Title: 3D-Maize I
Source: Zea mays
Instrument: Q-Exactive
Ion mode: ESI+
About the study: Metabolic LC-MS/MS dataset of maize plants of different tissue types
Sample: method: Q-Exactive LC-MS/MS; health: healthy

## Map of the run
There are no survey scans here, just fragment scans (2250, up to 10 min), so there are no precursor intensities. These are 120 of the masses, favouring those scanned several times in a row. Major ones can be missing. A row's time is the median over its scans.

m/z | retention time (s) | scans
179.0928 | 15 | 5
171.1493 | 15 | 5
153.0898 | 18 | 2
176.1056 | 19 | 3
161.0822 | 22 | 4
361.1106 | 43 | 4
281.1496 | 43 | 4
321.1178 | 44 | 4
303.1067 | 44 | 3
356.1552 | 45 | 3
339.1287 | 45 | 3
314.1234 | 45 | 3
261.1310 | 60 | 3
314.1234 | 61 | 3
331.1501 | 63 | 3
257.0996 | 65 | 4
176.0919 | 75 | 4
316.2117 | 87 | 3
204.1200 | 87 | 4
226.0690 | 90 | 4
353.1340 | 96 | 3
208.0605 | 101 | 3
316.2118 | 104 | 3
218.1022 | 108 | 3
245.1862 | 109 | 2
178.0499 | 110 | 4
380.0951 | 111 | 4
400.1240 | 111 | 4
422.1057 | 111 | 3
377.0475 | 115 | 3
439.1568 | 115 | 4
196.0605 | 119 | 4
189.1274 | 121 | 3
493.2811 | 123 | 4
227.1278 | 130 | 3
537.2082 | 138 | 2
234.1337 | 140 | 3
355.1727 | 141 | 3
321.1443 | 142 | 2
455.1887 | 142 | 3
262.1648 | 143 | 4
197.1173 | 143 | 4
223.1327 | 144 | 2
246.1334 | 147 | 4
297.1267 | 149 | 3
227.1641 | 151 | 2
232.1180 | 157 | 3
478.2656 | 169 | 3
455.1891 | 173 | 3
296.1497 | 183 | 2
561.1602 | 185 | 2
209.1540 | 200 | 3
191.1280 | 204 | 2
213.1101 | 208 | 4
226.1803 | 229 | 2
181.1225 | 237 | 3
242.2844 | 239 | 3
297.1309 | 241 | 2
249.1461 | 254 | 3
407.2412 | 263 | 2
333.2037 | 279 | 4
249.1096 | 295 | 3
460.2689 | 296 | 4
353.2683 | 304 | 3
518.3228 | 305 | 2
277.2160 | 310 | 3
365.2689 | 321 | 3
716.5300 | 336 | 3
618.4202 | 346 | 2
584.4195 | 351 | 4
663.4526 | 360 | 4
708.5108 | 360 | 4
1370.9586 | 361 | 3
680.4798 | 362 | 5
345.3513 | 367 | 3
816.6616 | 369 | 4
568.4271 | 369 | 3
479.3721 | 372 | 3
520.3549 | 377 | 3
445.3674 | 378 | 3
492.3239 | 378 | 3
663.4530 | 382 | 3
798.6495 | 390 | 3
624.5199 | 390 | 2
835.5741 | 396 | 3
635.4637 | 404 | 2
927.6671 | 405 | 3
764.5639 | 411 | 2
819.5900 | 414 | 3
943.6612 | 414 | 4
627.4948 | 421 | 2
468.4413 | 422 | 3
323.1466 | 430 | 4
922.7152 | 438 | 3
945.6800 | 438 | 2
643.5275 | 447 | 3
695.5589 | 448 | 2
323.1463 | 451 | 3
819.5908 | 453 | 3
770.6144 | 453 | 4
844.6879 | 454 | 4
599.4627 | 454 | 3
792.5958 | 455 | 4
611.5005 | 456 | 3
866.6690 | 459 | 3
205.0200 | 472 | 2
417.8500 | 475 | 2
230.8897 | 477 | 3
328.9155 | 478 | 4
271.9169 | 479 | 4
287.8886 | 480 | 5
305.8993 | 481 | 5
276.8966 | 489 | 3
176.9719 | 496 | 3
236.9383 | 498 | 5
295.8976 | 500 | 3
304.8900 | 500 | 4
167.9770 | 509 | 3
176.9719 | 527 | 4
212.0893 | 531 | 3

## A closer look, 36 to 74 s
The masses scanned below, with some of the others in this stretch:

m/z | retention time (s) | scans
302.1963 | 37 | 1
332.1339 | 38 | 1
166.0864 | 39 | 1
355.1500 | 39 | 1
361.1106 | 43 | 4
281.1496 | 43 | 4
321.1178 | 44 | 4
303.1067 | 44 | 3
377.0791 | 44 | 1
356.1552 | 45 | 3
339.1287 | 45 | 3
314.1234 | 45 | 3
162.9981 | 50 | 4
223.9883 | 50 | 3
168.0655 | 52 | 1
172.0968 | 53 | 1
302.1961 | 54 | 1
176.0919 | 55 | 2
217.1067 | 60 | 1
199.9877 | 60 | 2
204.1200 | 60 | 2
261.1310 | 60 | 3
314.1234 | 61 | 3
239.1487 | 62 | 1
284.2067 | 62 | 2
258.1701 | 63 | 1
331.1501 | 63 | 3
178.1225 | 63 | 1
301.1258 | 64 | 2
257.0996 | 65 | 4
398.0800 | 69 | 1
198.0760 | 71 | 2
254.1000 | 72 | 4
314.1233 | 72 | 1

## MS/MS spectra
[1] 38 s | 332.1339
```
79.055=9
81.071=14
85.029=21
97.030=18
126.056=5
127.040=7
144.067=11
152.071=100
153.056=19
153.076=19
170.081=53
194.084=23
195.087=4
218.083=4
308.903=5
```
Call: Ion formula C14H22NO8+; adduct and structure open. This ion alone may not settle the call.
Fragment ions: m/z 79.055 C6H7+ | m/z 85.029 C4H5O2+ | m/z 152.071 C8H10NO2+ | m/z 170.081 C8H12NO3+

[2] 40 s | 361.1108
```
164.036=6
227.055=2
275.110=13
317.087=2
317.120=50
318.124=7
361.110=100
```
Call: Ion C13H22NaO10+, likely [M+Na]+ of C13H22O10; structure open.
Fragment ions: m/z 227.055 C10H11O6+ | m/z 275.110 C10H20NaO7+ (loss of C3H2O3) | m/z 317.120 C12H22NaO8+ (loss of CO2) | m/z 361.110 precursor

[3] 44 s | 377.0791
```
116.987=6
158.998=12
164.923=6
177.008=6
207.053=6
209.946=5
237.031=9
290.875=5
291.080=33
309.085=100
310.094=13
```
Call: Reads as iron adduct ion (FeC16H21N2O5+).

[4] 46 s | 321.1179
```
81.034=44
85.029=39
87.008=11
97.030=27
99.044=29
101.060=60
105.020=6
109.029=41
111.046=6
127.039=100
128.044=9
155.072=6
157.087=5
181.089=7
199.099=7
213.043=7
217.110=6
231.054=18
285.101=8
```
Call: Ion C13H21O9+, likely [M+H]+ of C13H20O9; structure open.
Fragment ions: m/z 81.034 C5H5O+ | m/z 85.029 C4H5O2+ | m/z 87.008 C3H3O3+ | m/z 99.044 C5H7O2+ | m/z 101.060 C5H9O2+ | m/z 109.029 C6H5O2+ | m/z 127.039 C6H7O3+ | m/z 157.087 C8H13O3+

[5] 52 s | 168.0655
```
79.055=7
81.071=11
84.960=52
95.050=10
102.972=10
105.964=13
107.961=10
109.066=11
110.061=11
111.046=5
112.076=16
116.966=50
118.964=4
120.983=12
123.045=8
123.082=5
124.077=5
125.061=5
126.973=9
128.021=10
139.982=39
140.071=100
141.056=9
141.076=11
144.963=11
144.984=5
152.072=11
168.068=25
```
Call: Ion formula C8H10NO3+; adduct and structure open. This scan alone may not settle the call. Much of the strong signal is not assigned to this ion.

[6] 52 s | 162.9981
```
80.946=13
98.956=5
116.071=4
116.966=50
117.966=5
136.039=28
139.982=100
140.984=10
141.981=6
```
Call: Reads as inorganic or metal-containing ion.

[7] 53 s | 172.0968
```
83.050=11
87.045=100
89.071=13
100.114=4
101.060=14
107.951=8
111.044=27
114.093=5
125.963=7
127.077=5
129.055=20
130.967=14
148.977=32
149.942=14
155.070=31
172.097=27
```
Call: Ion formula probably C8H14NO3+.
Fragment ions: m/z 83.050 C5H7O+ (loss of C3H7NO2) | m/z 87.045 C4H7O2+ (loss of C4H7NO) | m/z 101.060 C5H9O2+ (loss of C3H5NO) | m/z 111.044 C6H7O2+ (loss of C2H7NO) | m/z 129.055 C6H9O3+ (loss of C2H5N) | m/z 155.070 C8H11O3+ (loss of NH3) | m/z 172.097 precursor

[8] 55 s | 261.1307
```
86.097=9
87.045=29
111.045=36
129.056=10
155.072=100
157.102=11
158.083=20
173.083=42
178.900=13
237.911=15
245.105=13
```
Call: Formula: undetermined. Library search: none.

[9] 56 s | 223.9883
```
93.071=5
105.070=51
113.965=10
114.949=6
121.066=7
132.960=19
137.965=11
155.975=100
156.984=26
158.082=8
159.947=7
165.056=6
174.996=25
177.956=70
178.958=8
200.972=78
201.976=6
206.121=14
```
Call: Reads as inorganic or metal-containing ion.

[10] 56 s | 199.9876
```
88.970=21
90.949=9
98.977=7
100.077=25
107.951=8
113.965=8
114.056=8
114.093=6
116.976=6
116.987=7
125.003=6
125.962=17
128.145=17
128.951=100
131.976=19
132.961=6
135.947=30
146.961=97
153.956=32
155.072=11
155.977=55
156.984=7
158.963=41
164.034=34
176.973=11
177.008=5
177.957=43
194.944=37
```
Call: Reads as inorganic or metal-containing ion.

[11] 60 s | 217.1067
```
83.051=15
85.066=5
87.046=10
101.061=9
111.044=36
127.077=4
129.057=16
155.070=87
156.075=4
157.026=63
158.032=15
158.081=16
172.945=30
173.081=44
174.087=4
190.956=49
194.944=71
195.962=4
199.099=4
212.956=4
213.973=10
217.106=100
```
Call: Fragments with one fitting formula: 158.081 C7H12NO3+, 111.044 C6H7O2+. Formula: undetermined. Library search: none.

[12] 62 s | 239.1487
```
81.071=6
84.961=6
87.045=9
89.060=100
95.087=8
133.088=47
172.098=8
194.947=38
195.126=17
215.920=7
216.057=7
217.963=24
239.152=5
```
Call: Ion formula C10H23O6+; adduct and structure open. Possibly formed in the source. Much of the strong signal is not assigned to this ion.

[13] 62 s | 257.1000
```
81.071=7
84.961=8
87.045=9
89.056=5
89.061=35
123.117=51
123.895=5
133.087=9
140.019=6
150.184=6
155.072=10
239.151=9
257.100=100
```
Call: Fragments with one fitting formula: 133.087 C6H13O3+. Formula: undetermined. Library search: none.

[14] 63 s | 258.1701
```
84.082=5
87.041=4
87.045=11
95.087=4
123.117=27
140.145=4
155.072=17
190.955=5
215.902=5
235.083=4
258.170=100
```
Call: Ion formula probably C13H24NO4+.
Fragment ions: m/z 84.082 C5H10N+ | m/z 87.045 C4H7O2+ | m/z 95.087 C7H11+ | m/z 140.145 C9H18N+ | m/z 258.170 precursor
Possible structures for C13H23NO4 [M+H]+ (probability): ethyl N-(5-oxo-4,4-dipropyloxolan-3-yl)carbamate, CCCC1(CCC)C(=O)OCC1NC(=O)OCC, p=12% | not listed, p=88%

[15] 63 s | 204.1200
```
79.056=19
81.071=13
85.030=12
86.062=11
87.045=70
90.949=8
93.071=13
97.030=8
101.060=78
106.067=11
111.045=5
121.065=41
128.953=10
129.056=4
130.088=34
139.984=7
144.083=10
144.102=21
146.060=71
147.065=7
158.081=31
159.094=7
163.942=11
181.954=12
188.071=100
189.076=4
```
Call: Fragments with one fitting formula: 158.081 C7H12NO3+. Formula: undetermined. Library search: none.

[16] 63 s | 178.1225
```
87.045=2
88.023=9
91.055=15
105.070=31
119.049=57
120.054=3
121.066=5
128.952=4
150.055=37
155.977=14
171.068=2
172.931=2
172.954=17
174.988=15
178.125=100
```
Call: Losses from the precursor: C3H9N to 119.049. Fragments with one fitting formula: 105.070 C8H9+, 91.055 C7H7+. Formula: undetermined. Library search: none.

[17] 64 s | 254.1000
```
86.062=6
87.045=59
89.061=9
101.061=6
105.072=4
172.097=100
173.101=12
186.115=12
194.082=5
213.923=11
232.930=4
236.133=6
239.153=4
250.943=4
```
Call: Ion C10H17NNaO5+, likely [M+Na]+ of C10H17NO5; structure open. This scan alone may not settle the call.
Fragment ions: m/z 87.045 C4H7O2+ | m/z 172.097 C8H14NO3+ (loss of C2H3NaO2) | m/z 194.082 C10H12NO3+
Possible structures for C10H17NO5 [M+Na]+ (probability): 2-[acetyl(2-acetyloxyethyl)amino]ethyl acetate, CC(=O)OCCN(CCOC(C)=O)C(C)=O, p=29% | not listed, p=71%

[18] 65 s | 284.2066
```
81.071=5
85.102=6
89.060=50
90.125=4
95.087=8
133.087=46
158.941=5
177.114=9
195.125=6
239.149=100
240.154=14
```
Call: [M+NH4]+ of C12H26O6; best candidate, uncertain: 3,6,9,12,15-Pentaoxaheptadecan-1-ol, CCOCCOCCOCCOCCOCCO. Likely class: Organooxygen compounds.
Fragment ions: m/z 81.071 C6H9+ | m/z 85.102 C6H13+ | m/z 89.060 C4H9O2+ | m/z 95.087 C7H11+ | m/z 133.087 C6H13O3+ | m/z 239.149 C10H23O6+ (loss of C2H7N)
Possible structures for C12H26O6 [M+NH4]+ (probability): 3,6,9,12,15-Pentaoxaheptadecan-1-ol, CCOCCOCCOCCOCCOCCO, p=53% | not listed, p=47%

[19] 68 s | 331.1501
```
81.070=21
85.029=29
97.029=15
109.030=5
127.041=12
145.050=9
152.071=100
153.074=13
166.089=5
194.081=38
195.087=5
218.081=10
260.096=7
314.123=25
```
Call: Ion formula C14H23N2O7+; adduct and structure open.
Fragment ions: m/z 81.070 C6H9+ | m/z 85.029 C4H5O2+ | m/z 97.029 C5H5O2+ | m/z 145.050 C6H9O4+ | m/z 152.071 C8H10NO2+ | m/z 194.081 C10H12NO3+ | m/z 218.081 C12H12NO3+ | m/z 314.123 C14H20NO7+ (loss of NH3)

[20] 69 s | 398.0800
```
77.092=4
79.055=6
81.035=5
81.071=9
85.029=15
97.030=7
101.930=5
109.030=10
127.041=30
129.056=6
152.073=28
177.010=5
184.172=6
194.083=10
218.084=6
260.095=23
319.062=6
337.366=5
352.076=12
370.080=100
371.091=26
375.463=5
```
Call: Losses from the precursor: CH2O2 to 352.076. Fragments with one fitting formula: 85.029 C4H5O2+, 81.071 C6H9+. Formula: undetermined. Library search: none.

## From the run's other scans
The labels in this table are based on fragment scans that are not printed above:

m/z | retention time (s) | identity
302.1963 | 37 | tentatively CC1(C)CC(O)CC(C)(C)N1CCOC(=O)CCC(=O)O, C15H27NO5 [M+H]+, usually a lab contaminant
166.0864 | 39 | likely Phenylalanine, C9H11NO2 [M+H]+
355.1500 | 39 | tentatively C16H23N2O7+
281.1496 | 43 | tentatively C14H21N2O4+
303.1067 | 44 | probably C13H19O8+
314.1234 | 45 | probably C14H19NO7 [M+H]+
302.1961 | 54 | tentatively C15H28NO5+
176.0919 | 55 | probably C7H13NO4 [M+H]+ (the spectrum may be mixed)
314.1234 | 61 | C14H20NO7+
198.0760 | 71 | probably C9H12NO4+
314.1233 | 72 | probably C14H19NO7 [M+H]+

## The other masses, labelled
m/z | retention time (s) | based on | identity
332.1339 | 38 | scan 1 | probably C14H22NO8+
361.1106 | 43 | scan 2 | probably C13H22O10 [M+Na]+
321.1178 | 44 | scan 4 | probably C13H20O9 [M+H]+
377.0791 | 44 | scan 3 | probably an iron adduct ion
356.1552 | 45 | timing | probably [M+NH4]+ of the molecule that gives 361.1106 (C13H22O10)
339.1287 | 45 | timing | probably [M+H]+ of the molecule that gives 361.1106 (C13H22O10)
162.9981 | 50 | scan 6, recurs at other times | probably an inorganic or metal-containing ion (perhaps background, or a peak's tail)
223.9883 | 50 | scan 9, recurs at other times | probably an inorganic or metal-containing ion (perhaps background, or a peak's tail)
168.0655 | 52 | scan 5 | probably C8H10NO3+ (the spectrum may be mixed)
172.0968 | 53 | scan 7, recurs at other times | tentatively C8H14NO3+ (perhaps background, or a peak's tail)
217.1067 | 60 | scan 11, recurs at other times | no label (perhaps background, or a peak's tail)
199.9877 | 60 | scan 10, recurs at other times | probably an inorganic or metal-containing ion (perhaps background, or a peak's tail)
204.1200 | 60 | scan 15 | no label
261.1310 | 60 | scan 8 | no label
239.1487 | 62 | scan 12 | probably C10H23O6+ (the spectrum may be mixed)
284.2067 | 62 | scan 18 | tentatively 3,6,9,12,15-Pentaoxaheptadecan-1-ol, C12H26O6 [M+NH4]+, usually a lab contaminant
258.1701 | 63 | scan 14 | tentatively C13H24NO4+
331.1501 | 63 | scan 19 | C14H23N2O7+
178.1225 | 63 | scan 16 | no label
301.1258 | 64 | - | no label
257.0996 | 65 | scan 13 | no label
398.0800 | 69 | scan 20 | no label
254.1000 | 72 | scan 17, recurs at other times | probably C10H17NO5 [M+Na]+ (perhaps background, or a peak's tail)

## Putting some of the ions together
- At 43 s, 3 masses probably come from one molecule, C13H22O10: 361.1106 [M+Na]+, 339.1287 [M+H]+ and 356.1552 [M+NH4]+.